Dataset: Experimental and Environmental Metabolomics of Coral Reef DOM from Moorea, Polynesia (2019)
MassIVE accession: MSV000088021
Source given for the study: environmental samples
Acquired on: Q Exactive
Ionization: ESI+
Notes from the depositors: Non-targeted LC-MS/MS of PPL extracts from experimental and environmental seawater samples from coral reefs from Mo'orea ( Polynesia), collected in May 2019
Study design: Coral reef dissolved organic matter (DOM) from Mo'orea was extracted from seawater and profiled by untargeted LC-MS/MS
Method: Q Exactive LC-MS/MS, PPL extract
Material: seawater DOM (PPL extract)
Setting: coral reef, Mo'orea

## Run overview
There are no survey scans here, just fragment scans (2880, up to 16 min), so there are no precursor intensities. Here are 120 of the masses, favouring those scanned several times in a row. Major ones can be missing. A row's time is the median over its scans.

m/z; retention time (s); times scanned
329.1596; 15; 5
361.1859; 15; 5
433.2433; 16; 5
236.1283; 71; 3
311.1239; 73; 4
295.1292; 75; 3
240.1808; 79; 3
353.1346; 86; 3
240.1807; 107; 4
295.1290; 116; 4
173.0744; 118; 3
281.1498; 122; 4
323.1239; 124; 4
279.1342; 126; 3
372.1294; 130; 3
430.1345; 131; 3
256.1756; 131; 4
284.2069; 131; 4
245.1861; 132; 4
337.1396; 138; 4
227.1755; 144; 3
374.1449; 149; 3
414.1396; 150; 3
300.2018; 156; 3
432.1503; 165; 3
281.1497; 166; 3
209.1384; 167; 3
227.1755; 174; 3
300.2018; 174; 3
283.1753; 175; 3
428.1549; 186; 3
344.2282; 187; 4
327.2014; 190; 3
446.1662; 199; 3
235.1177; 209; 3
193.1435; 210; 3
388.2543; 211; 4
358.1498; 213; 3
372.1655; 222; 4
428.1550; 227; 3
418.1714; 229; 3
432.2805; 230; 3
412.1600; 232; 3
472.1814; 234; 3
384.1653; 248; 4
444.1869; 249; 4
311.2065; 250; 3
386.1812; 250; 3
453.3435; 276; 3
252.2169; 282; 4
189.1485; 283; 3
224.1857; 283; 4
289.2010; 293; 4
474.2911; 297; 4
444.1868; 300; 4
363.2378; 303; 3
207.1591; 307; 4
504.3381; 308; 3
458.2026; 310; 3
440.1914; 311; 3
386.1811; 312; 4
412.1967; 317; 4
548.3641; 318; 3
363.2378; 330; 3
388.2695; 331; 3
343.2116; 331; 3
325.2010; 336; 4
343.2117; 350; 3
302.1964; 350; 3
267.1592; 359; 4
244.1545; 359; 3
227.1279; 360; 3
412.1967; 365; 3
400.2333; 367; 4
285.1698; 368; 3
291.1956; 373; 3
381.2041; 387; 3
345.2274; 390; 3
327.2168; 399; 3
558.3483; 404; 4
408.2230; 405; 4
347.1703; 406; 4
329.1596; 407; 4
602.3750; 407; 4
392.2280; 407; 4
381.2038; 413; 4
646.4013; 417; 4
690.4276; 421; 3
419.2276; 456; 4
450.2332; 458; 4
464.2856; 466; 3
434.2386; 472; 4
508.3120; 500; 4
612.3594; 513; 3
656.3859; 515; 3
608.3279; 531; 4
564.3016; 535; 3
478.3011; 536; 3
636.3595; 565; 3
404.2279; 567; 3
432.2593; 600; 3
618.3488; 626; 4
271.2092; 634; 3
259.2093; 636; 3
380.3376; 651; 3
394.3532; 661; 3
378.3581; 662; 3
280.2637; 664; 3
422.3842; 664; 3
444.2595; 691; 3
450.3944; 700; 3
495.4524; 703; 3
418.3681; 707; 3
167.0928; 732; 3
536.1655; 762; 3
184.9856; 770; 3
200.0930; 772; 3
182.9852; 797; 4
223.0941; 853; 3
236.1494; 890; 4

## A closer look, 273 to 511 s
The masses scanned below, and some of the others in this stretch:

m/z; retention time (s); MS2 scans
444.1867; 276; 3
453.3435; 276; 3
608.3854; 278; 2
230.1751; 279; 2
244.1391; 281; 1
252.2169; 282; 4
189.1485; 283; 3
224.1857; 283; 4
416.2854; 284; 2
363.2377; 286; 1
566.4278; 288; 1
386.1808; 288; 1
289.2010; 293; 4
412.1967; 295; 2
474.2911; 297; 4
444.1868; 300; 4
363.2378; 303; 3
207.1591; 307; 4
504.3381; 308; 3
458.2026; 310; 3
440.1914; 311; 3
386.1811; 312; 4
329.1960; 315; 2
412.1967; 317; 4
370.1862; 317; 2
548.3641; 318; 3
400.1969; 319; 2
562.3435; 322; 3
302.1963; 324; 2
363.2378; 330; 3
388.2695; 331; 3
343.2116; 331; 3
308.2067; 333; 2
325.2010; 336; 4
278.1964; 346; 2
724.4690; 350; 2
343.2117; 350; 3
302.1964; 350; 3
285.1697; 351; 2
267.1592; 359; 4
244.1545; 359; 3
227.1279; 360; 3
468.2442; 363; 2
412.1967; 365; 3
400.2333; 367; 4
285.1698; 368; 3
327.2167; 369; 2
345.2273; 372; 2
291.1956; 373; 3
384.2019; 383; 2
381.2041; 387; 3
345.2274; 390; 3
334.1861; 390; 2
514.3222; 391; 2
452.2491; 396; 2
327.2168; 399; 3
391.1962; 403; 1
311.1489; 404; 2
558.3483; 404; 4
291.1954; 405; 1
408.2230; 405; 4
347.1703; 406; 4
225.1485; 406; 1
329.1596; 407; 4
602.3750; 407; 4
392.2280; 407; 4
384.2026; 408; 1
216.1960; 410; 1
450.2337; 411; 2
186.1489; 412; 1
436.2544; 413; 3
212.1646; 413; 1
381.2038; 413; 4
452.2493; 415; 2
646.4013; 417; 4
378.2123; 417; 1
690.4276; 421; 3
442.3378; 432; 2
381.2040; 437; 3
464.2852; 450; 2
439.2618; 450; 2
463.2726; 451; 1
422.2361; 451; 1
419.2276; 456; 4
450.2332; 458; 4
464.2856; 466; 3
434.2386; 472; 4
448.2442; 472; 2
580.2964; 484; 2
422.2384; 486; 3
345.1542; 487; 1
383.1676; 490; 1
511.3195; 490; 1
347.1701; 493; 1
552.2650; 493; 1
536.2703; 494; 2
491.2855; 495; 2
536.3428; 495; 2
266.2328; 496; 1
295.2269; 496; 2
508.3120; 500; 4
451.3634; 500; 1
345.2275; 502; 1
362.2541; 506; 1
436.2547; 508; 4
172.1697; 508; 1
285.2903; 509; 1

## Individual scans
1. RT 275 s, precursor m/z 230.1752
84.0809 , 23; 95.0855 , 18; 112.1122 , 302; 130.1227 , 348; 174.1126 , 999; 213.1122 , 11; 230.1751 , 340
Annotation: Likely Icaridin, CCC(C)OC(=O)N1CCCCC1CCO (C12H23NO3, [M+H]+). Confidence 0.81. Likely class: Piperidines.
Possible structures for C12H23NO3 [M+H]+ (probability): Icaridin, CCC(C)OC(=O)N1CCCCC1CCO 0.81 | other 0.19
Annotated peaks: m/z 112.1122 C7H14N+ | m/z 130.1227 C7H16NO+ from *N1CCCCC1CCO | m/z 174.1126 C8H16NO3+ from *OC(=O)N1CCCCC1CCO | m/z 230.1751 C12H24NO3+ (precursor)

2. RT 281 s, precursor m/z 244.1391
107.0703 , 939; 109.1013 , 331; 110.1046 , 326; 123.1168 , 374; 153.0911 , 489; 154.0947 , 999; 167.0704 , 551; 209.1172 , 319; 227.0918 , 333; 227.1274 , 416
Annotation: Small ions: 107.0703 C4H11O3+.

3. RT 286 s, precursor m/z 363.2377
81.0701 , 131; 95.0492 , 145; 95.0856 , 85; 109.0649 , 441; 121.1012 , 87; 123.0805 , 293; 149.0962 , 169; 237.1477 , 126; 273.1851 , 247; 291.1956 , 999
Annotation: Ion C18H35O7+, likely [M+H]+ of C18H34O7; structure open. Confidence 0.83.
Annotated peaks: m/z 81.0701 C6H9+ | m/z 95.0492 C6H7O+ | m/z 95.0856 C7H11+ | m/z 109.0649 C7H9O+ | m/z 121.1012 C9H13+ | m/z 123.0805 C8H11O+ | m/z 149.0962 C10H13O+ | m/z 273.1851 C18H25O2+ | m/z 291.1956 C18H27O3+

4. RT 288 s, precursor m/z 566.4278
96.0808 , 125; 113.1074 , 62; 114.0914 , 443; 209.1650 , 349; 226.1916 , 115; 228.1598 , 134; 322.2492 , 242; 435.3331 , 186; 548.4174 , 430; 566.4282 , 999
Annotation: Tentatively O=C1CCCCCNC(=O)CCCCCNC(=O)CCCCCNC(=O)CCCCCNC(=O)CCCCCN1 (C30H55N5O5, [M+H]+). Confidence 0.58.
Possible structures for C30H55N5O5 [M+H]+ (probability): O=C1CCCCCNC(=O)CCCCCNC(=O)CCCCCNC(=O)CCCCCNC(=O)CCCCCN1 0.58 | other 0.42
Annotated peaks: m/z 96.0808 C6H10N+ | m/z 113.1074 C6H13N2+ | m/z 114.0914 C6H12NO+ | m/z 209.1650 C12H21N2O+ | m/z 226.1916 C12H24N3O+ | m/z 228.1598 C12H22NO3+ | m/z 322.2492 C18H32N3O2+ | m/z 435.3331 C24H43N4O3+ | m/z 548.4174 C30H54N5O4+ (H2O lost) | m/z 566.4282 C30H56N5O5+ (precursor)

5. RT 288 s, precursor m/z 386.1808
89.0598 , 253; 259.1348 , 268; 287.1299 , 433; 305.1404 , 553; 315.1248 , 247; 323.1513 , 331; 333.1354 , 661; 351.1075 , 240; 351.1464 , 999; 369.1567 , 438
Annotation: Ion formula probably C18H28NO8+. A better scan would help confirm this.

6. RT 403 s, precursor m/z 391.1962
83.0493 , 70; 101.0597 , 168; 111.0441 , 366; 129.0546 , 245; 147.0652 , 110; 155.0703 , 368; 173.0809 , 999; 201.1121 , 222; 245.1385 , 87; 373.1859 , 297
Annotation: Ion C18H31O9+, likely [M+H]+ of C18H30O9; structure open. Confidence 1.00.
Annotated peaks: m/z 83.0493 C5H7O+ | m/z 101.0597 C5H9O2+ | m/z 111.0441 C6H7O2+ | m/z 147.0652 C6H11O4+ | m/z 155.0703 C8H11O3+ | m/z 173.0809 C8H13O4+ | m/z 201.1121 C10H17O4+ | m/z 245.1385 C12H21O5+ | m/z 373.1859 C18H29O8+ (H2O lost)

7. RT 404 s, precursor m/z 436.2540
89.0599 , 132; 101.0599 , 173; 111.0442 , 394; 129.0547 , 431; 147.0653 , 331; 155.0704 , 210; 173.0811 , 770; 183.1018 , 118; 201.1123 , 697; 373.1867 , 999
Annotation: Ion C20H38NO9+, likely [M+NH4]+ of C20H34O9; structure open. Confidence 0.96.
Annotated peaks: m/z 89.0599 C4H9O2+ | m/z 101.0599 C5H9O2+ | m/z 111.0442 C6H7O2+ | m/z 147.0653 C6H11O4+ | m/z 155.0704 C8H11O3+ | m/z 173.0811 C8H13O4+ | m/z 183.1018 C10H15O3+ | m/z 201.1123 C10H17O4+ | m/z 373.1867 C18H29O8+

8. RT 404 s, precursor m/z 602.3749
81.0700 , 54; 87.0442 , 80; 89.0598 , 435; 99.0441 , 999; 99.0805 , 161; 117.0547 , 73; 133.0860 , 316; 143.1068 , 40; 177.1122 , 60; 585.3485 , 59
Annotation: Ion C27H56NO13+, likely [M+NH4]+ of C27H52O13; structure open. Confidence 1.00.
Annotated peaks: m/z 81.0700 C6H9+ | m/z 87.0442 C4H7O2+ | m/z 89.0598 C4H9O2+ | m/z 99.0441 C5H7O2+ | m/z 99.0805 C6H11O+ | m/z 117.0547 C5H9O3+ | m/z 133.0860 C6H13O3+ | m/z 177.1122 C8H17O4+ | m/z 585.3485 C27H53O13+ (NH3 lost)

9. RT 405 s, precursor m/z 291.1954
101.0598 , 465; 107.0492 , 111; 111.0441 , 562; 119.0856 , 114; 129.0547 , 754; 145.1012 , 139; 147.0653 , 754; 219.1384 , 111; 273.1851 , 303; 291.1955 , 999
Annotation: Composition C18H27O3+; not identified further. Confidence 0.99.
Annotated peaks: m/z 101.0598 C5H9O2+ | m/z 107.0492 C7H7O+ | m/z 111.0441 C6H7O2+ | m/z 119.0856 C9H11+ | m/z 145.1012 C11H13+ | m/z 219.1384 C14H19O2+ (C4H8O lost) | m/z 273.1851 C18H25O2+ (H2O lost) | m/z 291.1955 C18H27O3+ (precursor)

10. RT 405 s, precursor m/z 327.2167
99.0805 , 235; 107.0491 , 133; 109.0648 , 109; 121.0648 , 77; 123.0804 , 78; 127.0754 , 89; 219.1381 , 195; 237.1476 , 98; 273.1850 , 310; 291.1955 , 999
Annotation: Ion C18H31O5+, likely [M+H]+ of C18H30O5; structure open. Confidence 0.84.
Annotated peaks: m/z 99.0805 C6H11O+ | m/z 107.0491 C7H7O+ | m/z 109.0648 C7H9O+ | m/z 121.0648 C8H9O+ | m/z 123.0804 C8H11O+ | m/z 127.0754 C7H11O2+ | m/z 273.1850 C18H25O2+ (3 H2O lost) | m/z 291.1955 C18H27O3+ (2 H2O lost)

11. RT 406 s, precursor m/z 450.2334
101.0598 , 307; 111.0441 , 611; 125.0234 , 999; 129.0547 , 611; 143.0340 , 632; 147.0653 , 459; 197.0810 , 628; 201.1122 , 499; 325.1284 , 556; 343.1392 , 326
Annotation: Ion C20H36NO10+, likely [M+NH4]+ of C20H32O10; structure open. Confidence 0.96.
Annotated peaks: m/z 101.0598 C5H9O2+ | m/z 111.0441 C6H7O2+ | m/z 125.0234 C6H5O3+ | m/z 143.0340 C6H7O4+ | m/z 147.0653 C6H11O4+ | m/z 197.0810 C10H13O4+ | m/z 201.1122 C10H17O4+

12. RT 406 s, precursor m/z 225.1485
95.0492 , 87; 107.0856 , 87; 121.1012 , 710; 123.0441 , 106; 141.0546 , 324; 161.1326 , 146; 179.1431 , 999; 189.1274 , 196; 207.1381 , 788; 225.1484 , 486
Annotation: Ion C13H21O3+, likely [M+H]+ of C13H20O3; structure open. Confidence 0.81.
Annotated peaks: m/z 95.0492 C6H7O+ | m/z 107.0856 C8H11+ | m/z 121.1012 C9H13+ | m/z 123.0441 C7H7O2+ | m/z 141.0546 C7H9O3+ (C6H12 lost) | m/z 161.1326 C12H17+ (CH2O2 + H2O lost) | m/z 179.1431 C12H19O+ (CH2O2 lost) | m/z 189.1274 C13H17O+ (2 H2O lost) | m/z 207.1381 C13H19O2+ (H2O lost) | m/z 225.1484 C13H21O3+ (precursor)

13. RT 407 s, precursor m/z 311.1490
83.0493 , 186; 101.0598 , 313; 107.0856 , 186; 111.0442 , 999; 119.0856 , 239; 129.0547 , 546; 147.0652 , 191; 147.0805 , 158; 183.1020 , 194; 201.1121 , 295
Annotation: Composition C16H23O6+; not identified further. Confidence 0.99.
Annotated peaks: m/z 83.0493 C5H7O+ | m/z 101.0598 C5H9O2+ | m/z 107.0856 C8H11+ | m/z 111.0442 C6H7O2+ | m/z 119.0856 C9H11+ | m/z 147.0652 C6H11O4+ | m/z 147.0805 C10H11O+ | m/z 183.1020 C10H15O3+ | m/z 201.1121 C10H17O4+

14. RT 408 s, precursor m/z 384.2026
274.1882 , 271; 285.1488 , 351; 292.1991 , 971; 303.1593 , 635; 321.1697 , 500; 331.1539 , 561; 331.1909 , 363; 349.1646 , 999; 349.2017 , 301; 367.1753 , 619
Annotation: Ion C19H30NO7+, likely [M+NH4]+ of C19H26O7; structure open. Confidence 0.95.
Annotated peaks: m/z 285.1488 C18H21O3+ | m/z 303.1593 C18H23O4+ | m/z 321.1697 C18H25O5+ (CH5NO2 lost) | m/z 331.1539 C19H23O5+ (2 H2O + NH3 lost) | m/z 349.1646 C19H25O6+ (H2O + NH3 lost) | m/z 367.1753 C19H27O7+ (NH3 lost)

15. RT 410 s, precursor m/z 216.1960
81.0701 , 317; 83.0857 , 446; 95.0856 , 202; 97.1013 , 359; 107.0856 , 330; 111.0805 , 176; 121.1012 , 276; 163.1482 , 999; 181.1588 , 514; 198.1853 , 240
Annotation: Composition C12H26NO2+; not identified further. Confidence 1.00.
Annotated peaks: m/z 81.0701 C6H9+ | m/z 83.0857 C6H11+ | m/z 95.0856 C7H11+ | m/z 97.1013 C7H13+ | m/z 107.0856 C8H11+ | m/z 111.0805 C7H11O+ | m/z 121.1012 C9H13+ | m/z 163.1482 C12H19+ (2 H2O + NH3 lost) | m/z 181.1588 C12H21O+ (H2O + NH3 lost) | m/z 198.1853 C12H24NO+ (H2O lost)

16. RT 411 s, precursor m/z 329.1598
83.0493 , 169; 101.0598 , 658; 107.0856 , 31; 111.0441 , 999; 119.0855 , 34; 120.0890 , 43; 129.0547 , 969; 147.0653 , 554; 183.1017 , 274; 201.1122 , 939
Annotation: Composition C16H25O7+; not identified further. Confidence 0.99.
Possible structures for C16H26O8 [M+H-H2O]+ (probability): 6-[4-(5-carboxypentanoyloxy)butoxy]-6-oxohexanoic acid, O=C(O)CCCCC(=O)OCCCCOC(=O)CCCCC(=O)O 0.16 | 6-[3-(5-carboxypentanoyloxy)butoxy]-6-oxohexanoic acid, CC(CCOC(=O)CCCCC(=O)O)OC(=O)CCCCC(=O)O 0.12 | CC(COC(=O)CCCCC(=O)O)COC(=O)CCCCC(=O)O 0.12 | other 0.60
Annotated peaks: m/z 83.0493 C5H7O+ | m/z 101.0598 C5H9O2+ | m/z 111.0441 C6H7O2+ | m/z 147.0653 C6H11O4+ | m/z 183.1017 C10H15O3+ | m/z 201.1122 C10H17O4+

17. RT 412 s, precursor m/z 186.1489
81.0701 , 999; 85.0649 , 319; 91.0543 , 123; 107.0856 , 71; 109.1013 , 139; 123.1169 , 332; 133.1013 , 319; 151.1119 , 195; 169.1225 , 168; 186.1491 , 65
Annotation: Composition C10H20NO2+; not identified further. Confidence 1.00.
Annotated peaks: m/z 81.0701 C6H9+ | m/z 85.0649 C5H9O+ | m/z 91.0543 C7H7+ | m/z 107.0856 C8H11+ | m/z 109.1013 C8H13+ (C2H7NO2 lost) | m/z 123.1169 C9H15+ (CH5NO2 lost) | m/z 133.1013 C10H13+ (2 H2O + NH3 lost) | m/z 151.1119 C10H15O+ (H2O + NH3 lost) | m/z 169.1225 C10H17O2+ (NH3 lost) | m/z 186.1491 C10H20NO2+ (precursor)

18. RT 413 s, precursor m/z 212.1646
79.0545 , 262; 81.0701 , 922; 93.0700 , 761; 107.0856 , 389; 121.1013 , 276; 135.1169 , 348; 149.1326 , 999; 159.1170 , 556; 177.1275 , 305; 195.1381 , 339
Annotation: Composition C12H22NO2+; not identified further. Confidence 1.00.
Annotated peaks: m/z 79.0545 C6H7+ | m/z 81.0701 C6H9+ | m/z 93.0700 C7H9+ | m/z 107.0856 C8H11+ | m/z 121.1013 C9H13+ (C3H9NO2 lost) | m/z 135.1169 C10H15+ (C2H7NO2 lost) | m/z 149.1326 C11H17+ (CH5NO2 lost) | m/z 159.1170 C12H15+ (2 H2O + NH3 lost) | m/z 177.1275 C12H17O+ (H2O + NH3 lost) | m/z 195.1381 C12H19O2+ (NH3 lost)

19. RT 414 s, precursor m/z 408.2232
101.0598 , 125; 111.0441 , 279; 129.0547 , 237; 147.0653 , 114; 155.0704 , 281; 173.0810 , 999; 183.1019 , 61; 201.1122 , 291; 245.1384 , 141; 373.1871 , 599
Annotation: Appears at about the same time as scan 6, and together they fit one molecule, C18H30O9, as [M+H]+ there and [M+NH4]+ here. So this ion is probably C18H34NO9+.
Possible structures for C18H30O9 [M+NH4]+ (probability): O=C(O)CCCCC(=O)OCCCCOC(=O)CCCCC(=O)OCCO (in silico) 0.13 | other 0.87
Annotated peaks: m/z 101.0598 C5H9O2+ | m/z 111.0441 C6H7O2+ | m/z 147.0653 C6H11O4+ | m/z 155.0704 C8H11O3+ | m/z 173.0810 C8H13O4+ | m/z 183.1019 C10H15O3+ | m/z 201.1122 C10H17O4+ | m/z 245.1384 C12H21O5+ | m/z 373.1871 C18H29O8+ (H2O + NH3 lost)

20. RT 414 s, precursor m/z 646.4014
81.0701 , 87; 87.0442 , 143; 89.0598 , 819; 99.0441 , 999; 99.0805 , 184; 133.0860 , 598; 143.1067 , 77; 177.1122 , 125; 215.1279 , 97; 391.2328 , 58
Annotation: Ion C29H60NO14+, likely [M+NH4]+ of C29H56O14; structure open. Confidence 0.99. Likely class: Carboxylic acids and derivatives.
Possible structures for C29H56O14 [M+NH4]+ (probability): C#CCOCCOCCOCCOCCOCCOCCOCCOCCOCCOCCOCCOCCOCCO 0.21 | other 0.79
Annotated peaks: m/z 81.0701 C6H9+ | m/z 87.0442 C4H7O2+ | m/z 89.0598 C4H9O2+ | m/z 99.0441 C5H7O2+ | m/z 99.0805 C6H11O+ | m/z 133.0860 C6H13O3+ | m/z 143.1067 C8H15O2+ | m/z 177.1122 C8H17O4+ | m/z 215.1279 C11H19O4+

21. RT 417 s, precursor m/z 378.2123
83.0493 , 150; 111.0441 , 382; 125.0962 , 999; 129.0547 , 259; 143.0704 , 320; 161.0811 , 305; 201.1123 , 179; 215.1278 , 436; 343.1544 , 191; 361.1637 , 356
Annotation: Ion C17H32NO8+, likely [M+NH4]+ of C17H28O8; structure open. Confidence 0.97. Likely class: Carboxylic acids and derivatives.
Annotated peaks: m/z 83.0493 C5H7O+ | m/z 111.0441 C6H7O2+ | m/z 125.0962 C8H13O+ | m/z 143.0704 C7H11O3+ | m/z 161.0811 C7H13O4+ | m/z 201.1123 C10H17O4+ | m/z 215.1278 C11H19O4+

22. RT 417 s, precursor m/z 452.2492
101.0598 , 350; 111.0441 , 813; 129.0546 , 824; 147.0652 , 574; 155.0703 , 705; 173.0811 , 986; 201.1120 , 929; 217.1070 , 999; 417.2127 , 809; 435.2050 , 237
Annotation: Ion C20H38NO10+, likely [M+NH4]+ of C20H34O10; structure open. Confidence 0.95. Likely class: Carboxylic acids and derivatives.
Annotated peaks: m/z 101.0598 C5H9O2+ | m/z 111.0441 C6H7O2+ | m/z 147.0652 C6H11O4+ | m/z 155.0703 C8H11O3+ | m/z 173.0811 C8H13O4+ | m/z 201.1120 C10H17O4+ | m/z 217.1070 C10H17O5+ | m/z 417.2127 C20H33O9+ (H2O + NH3 lost)

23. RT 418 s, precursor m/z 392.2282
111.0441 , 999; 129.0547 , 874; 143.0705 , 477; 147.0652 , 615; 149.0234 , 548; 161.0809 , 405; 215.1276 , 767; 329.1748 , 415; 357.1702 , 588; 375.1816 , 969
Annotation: Ion C18H34NO8+, likely [M+NH4]+ of C18H30O8; structure open. Confidence 0.96.
Annotated peaks: m/z 111.0441 C6H7O2+ | m/z 143.0705 C7H11O3+ | m/z 147.0652 C6H11O4+ | m/z 149.0234 C8H5O3+ | m/z 161.0809 C7H13O4+ | m/z 215.1276 C11H19O4+

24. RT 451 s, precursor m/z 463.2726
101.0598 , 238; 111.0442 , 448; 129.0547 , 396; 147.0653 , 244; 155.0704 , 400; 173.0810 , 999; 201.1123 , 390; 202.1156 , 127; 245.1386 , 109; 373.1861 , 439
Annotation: Ion C22H40NO9+, likely [M+NH4]+ of C22H36O9; structure open. The selected precursor is its M+1 isotope peak. Confidence 0.74.

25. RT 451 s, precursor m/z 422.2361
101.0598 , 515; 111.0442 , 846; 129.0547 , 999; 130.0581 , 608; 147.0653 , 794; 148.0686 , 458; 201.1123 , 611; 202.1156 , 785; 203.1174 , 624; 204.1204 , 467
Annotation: Small ions: 147.0653 C6H11O4+, 111.0442 C6H7O2+, 101.0598 C5H9O2+.

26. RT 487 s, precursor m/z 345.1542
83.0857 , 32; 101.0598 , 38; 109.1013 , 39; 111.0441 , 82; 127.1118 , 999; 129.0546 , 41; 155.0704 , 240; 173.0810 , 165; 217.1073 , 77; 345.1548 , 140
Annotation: Ion C16H25O8+, likely [M+H]+ of C16H24O8; structure open. Confidence 0.80.
Possible structures for C16H24O8 [M+H]+ (probability): 1,4,11,14-tetraoxacycloicosane-5,10,15,20-tetrone, O=C1CCCCC(=O)OCCOC(=O)CCCCC(=O)OCCO1 0.29 | other 0.71
Annotated peaks: m/z 111.0441 C6H7O2+ | m/z 127.1118 C8H15O+ | m/z 155.0704 C8H11O3+ | m/z 173.0810 C8H13O4+ | m/z 217.1073 C10H17O5+ | m/z 345.1548 C16H25O8+ (precursor)

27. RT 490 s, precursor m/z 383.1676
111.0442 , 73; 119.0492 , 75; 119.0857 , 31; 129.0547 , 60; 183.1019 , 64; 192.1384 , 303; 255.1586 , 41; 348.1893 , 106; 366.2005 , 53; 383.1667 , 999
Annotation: Composition C17H28NaO8+; not identified further. This ion alone may not settle the call.

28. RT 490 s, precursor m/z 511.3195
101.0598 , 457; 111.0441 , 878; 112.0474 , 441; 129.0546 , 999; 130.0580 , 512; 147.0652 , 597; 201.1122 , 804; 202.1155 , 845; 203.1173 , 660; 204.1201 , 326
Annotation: Small ions: 147.0652 C6H11O4+, 111.0441 C6H7O2+, 101.0598 C5H9O2+.

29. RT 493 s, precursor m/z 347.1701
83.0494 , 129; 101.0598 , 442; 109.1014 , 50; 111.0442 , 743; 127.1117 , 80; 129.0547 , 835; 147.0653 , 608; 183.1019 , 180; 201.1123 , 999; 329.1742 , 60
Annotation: Ion C16H27O8+, likely [M+H]+ of C16H26O8; structure open. Confidence 0.90.
Possible structures for C16H26O8 [M+H]+ (probability): 6-[4-(5-carboxypentanoyloxy)butoxy]-6-oxohexanoic acid, O=C(O)CCCCC(=O)OCCCCOC(=O)CCCCC(=O)O 0.41 | 6-[3-(5-carboxypentanoyloxy)butoxy]-6-oxohexanoic acid, CC(CCOC(=O)CCCCC(=O)O)OC(=O)CCCCC(=O)O 0.15 | CC(COC(=O)CCCCC(=O)O)COC(=O)CCCCC(=O)O 0.05 | other 0.39
Annotated peaks: m/z 83.0494 C5H7O+ | m/z 101.0598 C5H9O2+ | m/z 109.1014 C8H13+ | m/z 111.0442 C6H7O2+ | m/z 127.1117 C8H15O+ | m/z 147.0653 C6H11O4+ | m/z 183.1019 C10H15O3+ | m/z 201.1123 C10H17O4+

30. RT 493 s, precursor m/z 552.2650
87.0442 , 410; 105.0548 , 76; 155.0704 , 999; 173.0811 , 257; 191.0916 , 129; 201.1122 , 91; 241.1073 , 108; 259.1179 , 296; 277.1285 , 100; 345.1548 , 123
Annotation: Likely CC(O)CC(=O)OC(C)CC(=O)OC(C)CC(=O)OC(C)CC(=O)OC(C)CC(=O)OC(C)CC(=O)O (C24H38O13, [M+NH4]+). Confidence 0.76.
Possible structures for C24H38O13 [M+NH4]+ (probability): CC(O)CC(=O)OC(C)CC(=O)OC(C)CC(=O)OC(C)CC(=O)OC(C)CC(=O)OC(C)CC(=O)O 0.76 | other 0.24
Annotated peaks: m/z 87.0442 C4H7O2+ | m/z 105.0548 C4H9O3+ | m/z 155.0704 C8H11O3+ | m/z 173.0811 C8H13O4+ | m/z 191.0916 C8H15O5+ | m/z 201.1122 C10H17O4+ | m/z 241.1073 C12H17O5+ | m/z 259.1179 C12H19O6+ | m/z 277.1285 C12H21O7+ | m/z 345.1548 C16H25O8+

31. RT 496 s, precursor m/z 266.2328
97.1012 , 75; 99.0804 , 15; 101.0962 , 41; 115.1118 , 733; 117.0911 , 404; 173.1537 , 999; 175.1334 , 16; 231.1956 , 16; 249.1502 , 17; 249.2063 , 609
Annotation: Likely Tri(propylene glycol) butyl ether, CCCCOCC(C)OCC(C)OCC(C)O (C13H28O4, [M+NH4]+). Confidence 0.71. Likely class: Organooxygen compounds.
Possible structures for C13H28O4 [M+NH4]+ (probability): Tri(propylene glycol) butyl ether, CCCCOCC(C)OCC(C)OCC(C)O 0.71 | 3-[3-(3-butoxypropoxy)propoxy]propan-1-ol, CCCCOCCCOCCCOCCCO 0.08 | other 0.21
Annotated peaks: m/z 97.1012 C7H13+ | m/z 101.0962 C6H13O+ | m/z 115.1118 C7H15O+ from *C(C)COCCCC | m/z 117.0911 C6H13O2+ from *CC(C)OCC(C)O | m/z 173.1537 C10H21O2+ from *C(C)COC(C)COCCCC | m/z 249.2063 C13H29O4+ (NH3 lost)

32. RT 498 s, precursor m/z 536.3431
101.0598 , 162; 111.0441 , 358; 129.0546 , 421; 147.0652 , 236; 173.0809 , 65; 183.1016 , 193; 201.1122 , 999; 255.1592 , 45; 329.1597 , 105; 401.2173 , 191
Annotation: Ion C26H50NO10+, likely [M+NH4]+ of C26H46O10; structure open. Confidence 0.84.
Annotated peaks: m/z 101.0598 C5H9O2+ | m/z 111.0441 C6H7O2+ | m/z 147.0652 C6H11O4+ | m/z 173.0809 C8H13O4+ | m/z 183.1016 C10H15O3+ | m/z 201.1122 C10H17O4+ | m/z 255.1592 C14H23O4+

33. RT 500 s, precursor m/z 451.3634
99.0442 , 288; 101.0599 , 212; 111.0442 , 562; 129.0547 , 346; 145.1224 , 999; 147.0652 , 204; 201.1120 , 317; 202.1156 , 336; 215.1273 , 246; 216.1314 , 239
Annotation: Ion formula probably C24H51O7+. A better scan would help confirm this. Confidence 0.79.
Annotated peaks: m/z 99.0442 C5H7O2+ | m/z 101.0599 C5H9O2+ | m/z 111.0442 C6H7O2+ | m/z 145.1224 C8H17O2+ | m/z 147.0652 C6H11O4+ | m/z 201.1120 C10H17O4+ | m/z 215.1273 C11H19O4+

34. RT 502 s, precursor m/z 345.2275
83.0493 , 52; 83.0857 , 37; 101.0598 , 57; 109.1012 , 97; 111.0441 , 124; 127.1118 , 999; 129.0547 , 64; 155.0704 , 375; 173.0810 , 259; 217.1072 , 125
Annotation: Ion formula probably C18H33O6+. Confidence 0.84.
Annotated peaks: m/z 83.0493 C5H7O+ | m/z 101.0598 C5H9O2+ | m/z 109.1012 C8H13+ | m/z 111.0441 C6H7O2+ | m/z 127.1118 C8H15O+ | m/z 155.0704 C8H11O3+ | m/z 173.0810 C8H13O4+ | m/z 217.1072 C10H17O5+

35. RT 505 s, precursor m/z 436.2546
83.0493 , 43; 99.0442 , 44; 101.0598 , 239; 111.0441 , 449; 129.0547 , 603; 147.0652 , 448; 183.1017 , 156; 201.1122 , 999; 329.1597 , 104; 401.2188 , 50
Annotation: Tentatively (AA-BD)2 linear, O=C(O)CCCCC(=O)OCCCCOC(=O)CCCCC(=O)OCCCCO (C20H34O9, [M+NH4]+). Confidence 0.63. Likely class: Hydroxy acids and derivatives.
Possible structures for C20H34O9 [M+NH4]+ (probability): (AA-BD)2 linear, O=C(O)CCCCC(=O)OCCCCOC(=O)CCCCC(=O)OCCCCO 0.63 | other 0.37
Annotated peaks: m/z 83.0493 C5H7O+ | m/z 99.0442 C5H7O2+ | m/z 101.0598 C5H9O2+ | m/z 111.0441 C6H7O2+ | m/z 147.0652 C6H11O4+ | m/z 183.1017 C10H15O3+ | m/z 201.1122 C10H17O4+

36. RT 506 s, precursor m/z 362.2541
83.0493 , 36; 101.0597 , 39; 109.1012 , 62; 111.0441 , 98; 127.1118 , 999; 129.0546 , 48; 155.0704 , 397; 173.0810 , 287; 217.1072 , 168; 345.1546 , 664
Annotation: Ion C18H36NO6+, likely [M+NH4]+ of C18H32O6; structure open. A better scan would help confirm this. Confidence 0.81.
Annotated peaks: m/z 109.1012 C8H13+ | m/z 111.0441 C6H7O2+ | m/z 127.1118 C8H15O+ | m/z 155.0704 C8H11O3+ | m/z 173.0810 C8H13O4+ | m/z 217.1072 C10H17O5+

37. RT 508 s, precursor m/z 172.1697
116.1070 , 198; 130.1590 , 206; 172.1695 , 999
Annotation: Ion C10H22NO+, likely [M+H]+ of C10H21NO; structure open. Confidence 0.99. Likely class: Carboxylic acids and derivatives.
Possible structures for C10H21NO [M+H]+ (probability): N,N-Dibutylacetamide, CCCCN(CCCC)C(C)=O 0.39 | other 0.61
Annotated peaks: m/z 116.1070 C6H14NO+ (C4H8 lost) | m/z 130.1590 C8H20N+ (C2H2O lost) | m/z 172.1695 C10H22NO+ (precursor)

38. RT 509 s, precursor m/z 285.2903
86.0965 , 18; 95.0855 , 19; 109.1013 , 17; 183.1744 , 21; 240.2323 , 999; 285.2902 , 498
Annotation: Likely N-[3-(Dimethylamino)propyl]dodecanamide, CCCCCCCCCCCC(=O)NCCCN(C)C or a close isomer (C17H36N2O, [M+H]+). Confidence 0.89. Likely class: Fatty Acyls.
Annotated peaks: m/z 240.2323 C15H30NO+ (C2H7N lost) | m/z 285.2902 C17H37N2O+ (precursor)

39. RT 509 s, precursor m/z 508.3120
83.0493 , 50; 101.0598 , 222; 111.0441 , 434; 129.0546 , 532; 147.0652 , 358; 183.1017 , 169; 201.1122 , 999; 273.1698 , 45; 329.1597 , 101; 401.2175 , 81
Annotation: Likely O=C(CCCCC(=O)OCCCCOC(=O)CCCCC(=O)OCCCCO)OCCCCO (C24H42O10, [M+NH4]+). Confidence 0.78. Likely class: Carboxylic acids and derivatives.
Possible structures for C24H42O10 [M+NH4]+ (probability): O=C(CCCCC(=O)OCCCCOC(=O)CCCCC(=O)OCCCCO)OCCCCO 0.78 | other 0.22
Annotated peaks: m/z 83.0493 C5H7O+ | m/z 101.0598 C5H9O2+ | m/z 111.0441 C6H7O2+ | m/z 147.0652 C6H11O4+ | m/z 183.1017 C10H15O3+ | m/z 201.1122 C10H17O4+ from *C(=O)CCCCC(=O)OCCCCO | m/z 273.1698 C14H25O5+ from *CCCCOC(=O)CCCCC(=O)OCCCCO

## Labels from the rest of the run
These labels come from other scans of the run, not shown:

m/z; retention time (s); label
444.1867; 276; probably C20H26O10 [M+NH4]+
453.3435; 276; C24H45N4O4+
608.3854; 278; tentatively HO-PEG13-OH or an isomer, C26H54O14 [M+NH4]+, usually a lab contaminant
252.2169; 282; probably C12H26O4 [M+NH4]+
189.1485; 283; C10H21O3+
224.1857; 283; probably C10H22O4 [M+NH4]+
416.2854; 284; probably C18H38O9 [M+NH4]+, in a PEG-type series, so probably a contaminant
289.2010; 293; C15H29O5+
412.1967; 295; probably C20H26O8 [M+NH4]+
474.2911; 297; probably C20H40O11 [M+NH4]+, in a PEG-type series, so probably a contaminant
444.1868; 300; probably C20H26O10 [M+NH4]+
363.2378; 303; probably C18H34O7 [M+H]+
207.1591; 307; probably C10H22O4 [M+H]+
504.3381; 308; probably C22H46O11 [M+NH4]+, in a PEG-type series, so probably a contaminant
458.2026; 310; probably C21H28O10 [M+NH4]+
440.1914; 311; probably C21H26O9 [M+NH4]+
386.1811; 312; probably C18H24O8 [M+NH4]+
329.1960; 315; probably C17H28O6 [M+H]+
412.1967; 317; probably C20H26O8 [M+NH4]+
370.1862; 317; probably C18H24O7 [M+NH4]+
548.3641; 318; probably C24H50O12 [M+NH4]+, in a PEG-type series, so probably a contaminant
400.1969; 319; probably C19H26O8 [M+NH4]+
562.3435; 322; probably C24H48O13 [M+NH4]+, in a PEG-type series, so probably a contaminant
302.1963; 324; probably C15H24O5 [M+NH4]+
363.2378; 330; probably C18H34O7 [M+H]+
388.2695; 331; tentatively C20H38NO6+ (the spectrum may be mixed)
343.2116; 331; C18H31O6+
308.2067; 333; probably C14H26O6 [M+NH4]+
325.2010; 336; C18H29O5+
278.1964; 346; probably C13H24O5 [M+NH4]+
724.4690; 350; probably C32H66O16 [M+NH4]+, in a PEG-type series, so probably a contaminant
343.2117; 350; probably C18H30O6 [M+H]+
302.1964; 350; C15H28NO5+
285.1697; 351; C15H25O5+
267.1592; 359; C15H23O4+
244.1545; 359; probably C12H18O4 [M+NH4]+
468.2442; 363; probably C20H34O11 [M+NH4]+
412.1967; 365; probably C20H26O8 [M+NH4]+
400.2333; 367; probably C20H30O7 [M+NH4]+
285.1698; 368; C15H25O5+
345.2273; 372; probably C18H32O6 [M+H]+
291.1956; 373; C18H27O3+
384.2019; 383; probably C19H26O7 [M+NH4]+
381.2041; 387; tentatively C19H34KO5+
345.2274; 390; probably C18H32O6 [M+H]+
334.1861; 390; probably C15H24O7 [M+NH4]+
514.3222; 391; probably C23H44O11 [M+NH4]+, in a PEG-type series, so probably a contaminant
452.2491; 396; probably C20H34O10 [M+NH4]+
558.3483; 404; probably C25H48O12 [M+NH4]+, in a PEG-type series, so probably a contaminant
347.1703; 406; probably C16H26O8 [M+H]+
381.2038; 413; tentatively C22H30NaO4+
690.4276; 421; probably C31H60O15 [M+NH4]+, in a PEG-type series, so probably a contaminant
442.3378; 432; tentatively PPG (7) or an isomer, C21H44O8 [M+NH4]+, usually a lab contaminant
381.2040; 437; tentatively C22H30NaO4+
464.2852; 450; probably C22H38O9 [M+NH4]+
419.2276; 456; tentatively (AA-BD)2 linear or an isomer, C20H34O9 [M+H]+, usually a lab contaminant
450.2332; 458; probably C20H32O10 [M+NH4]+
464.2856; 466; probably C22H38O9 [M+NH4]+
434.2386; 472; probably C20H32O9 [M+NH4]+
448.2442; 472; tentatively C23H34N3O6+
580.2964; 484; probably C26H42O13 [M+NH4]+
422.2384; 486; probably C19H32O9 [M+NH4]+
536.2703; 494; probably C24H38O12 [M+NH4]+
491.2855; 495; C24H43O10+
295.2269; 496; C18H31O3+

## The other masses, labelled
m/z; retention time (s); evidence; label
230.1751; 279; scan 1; likely Icaridin, C12H23NO3 [M+H]+
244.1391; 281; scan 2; unknown
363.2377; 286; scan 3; probably C18H34O7 [M+H]+
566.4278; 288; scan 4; tentatively O=C1CCCCCNC(=O)CCCCCNC(=O)CCCCCNC(=O)CCCCCNC(=O)CCCCCN1, C30H55N5O5 [M+H]+, usually a lab contaminant
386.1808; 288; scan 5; tentatively C18H28NO8+
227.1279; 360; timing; probably [M+H]+ of the molecule that gives 244.1545 (C12H18O4)
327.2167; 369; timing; probably [M+H-H2O]+ of the molecule that gives 345.2273 (C18H32O6)
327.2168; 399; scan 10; probably C18H30O5 [M+H]+
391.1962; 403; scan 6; probably C18H30O9 [M+H]+
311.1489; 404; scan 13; C16H23O6+
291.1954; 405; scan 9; C18H27O3+
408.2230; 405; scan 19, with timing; probably [M+NH4]+ of the molecule that gives 391.1962 (C18H30O9)
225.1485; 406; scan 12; probably C13H20O3 [M+H]+
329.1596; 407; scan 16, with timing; probably [M+H-H2O]+ of the molecule that gives 347.1703 (C16H26O8)
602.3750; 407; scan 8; probably C27H52O13 [M+NH4]+, in a PEG-type series, so probably a contaminant
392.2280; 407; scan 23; probably C18H30O8 [M+NH4]+
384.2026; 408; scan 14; probably C19H26O7 [M+NH4]+
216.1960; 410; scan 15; C12H26NO2+
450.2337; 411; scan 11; probably C20H32O10 [M+NH4]+
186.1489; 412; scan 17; C10H20NO2+
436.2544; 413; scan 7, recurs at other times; probably C20H34O9 [M+NH4]+ (perhaps background, or a peak's tail)
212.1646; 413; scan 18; C12H22NO2+
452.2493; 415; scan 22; probably C20H34O10 [M+NH4]+
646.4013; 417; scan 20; probably C29H56O14 [M+NH4]+, in a PEG-type series, so probably a contaminant
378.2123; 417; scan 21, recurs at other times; probably C17H28O8 [M+NH4]+ (perhaps background, or a peak's tail)
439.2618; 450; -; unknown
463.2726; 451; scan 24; perhaps an isotope peak of C22H40NO9+
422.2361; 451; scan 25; unknown
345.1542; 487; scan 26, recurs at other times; probably C16H24O8 [M+H]+ (perhaps background, or a peak's tail)
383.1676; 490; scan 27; probably C17H28NaO8+
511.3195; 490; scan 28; unknown
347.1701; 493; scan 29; probably C16H26O8 [M+H]+
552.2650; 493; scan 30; likely CC(O)CC(=O)OC(C)CC(=O)OC(C)CC(=O)OC(C)CC(=O)OC(C)CC(=O)OC(C)CC(=O)O, C24H38O13 [M+NH4]+, usually a lab contaminant
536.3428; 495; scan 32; probably C26H46O10 [M+NH4]+
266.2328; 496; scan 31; likely Tri(propylene glycol) butyl ether, C13H28O4 [M+NH4]+, usually a lab contaminant
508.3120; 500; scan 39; likely O=C(CCCCC(=O)OCCCCOC(=O)CCCCC(=O)OCCCCO)OCCCCO, C24H42O10 [M+NH4]+, usually a lab contaminant
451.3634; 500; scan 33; tentatively C24H51O7+
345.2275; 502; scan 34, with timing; probably [M+H]+ of the molecule that gives 362.2541 (C18H32O6)
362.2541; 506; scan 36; probably C18H32O6 [M+NH4]+
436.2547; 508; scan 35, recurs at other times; tentatively (AA-BD)2 linear, C20H34O9 [M+NH4]+, usually a lab contaminant (perhaps background, or a peak's tail)
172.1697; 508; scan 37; probably C10H21NO [M+H]+
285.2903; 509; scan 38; likely N-[3-(Dimethylamino)propyl]dodecanamide or an isomer, C17H36N2O [M+H]+, usually a lab contaminant

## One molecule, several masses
- At 359 s, 2 masses probably come from one molecule, C12H18O4: 244.1545 [M+NH4]+ and 227.1279 [M+H]+.
- At 372 s, 2 masses probably come from one molecule, C18H32O6: 345.2273 [M+H]+ and 327.2167 [M+H-H2O]+.
- At 403 s, 2 masses probably come from one molecule, C18H30O9: 391.1962 [M+H]+ and 408.2230 [M+NH4]+.
- At 406 s, 2 masses probably come from one molecule, C16H26O8: 347.1703 [M+H]+ and 329.1596 [M+H-H2O]+.
- At 506 s, 2 masses probably come from one molecule, C18H32O6: 362.2541 [M+NH4]+ and 345.2275 [M+H]+.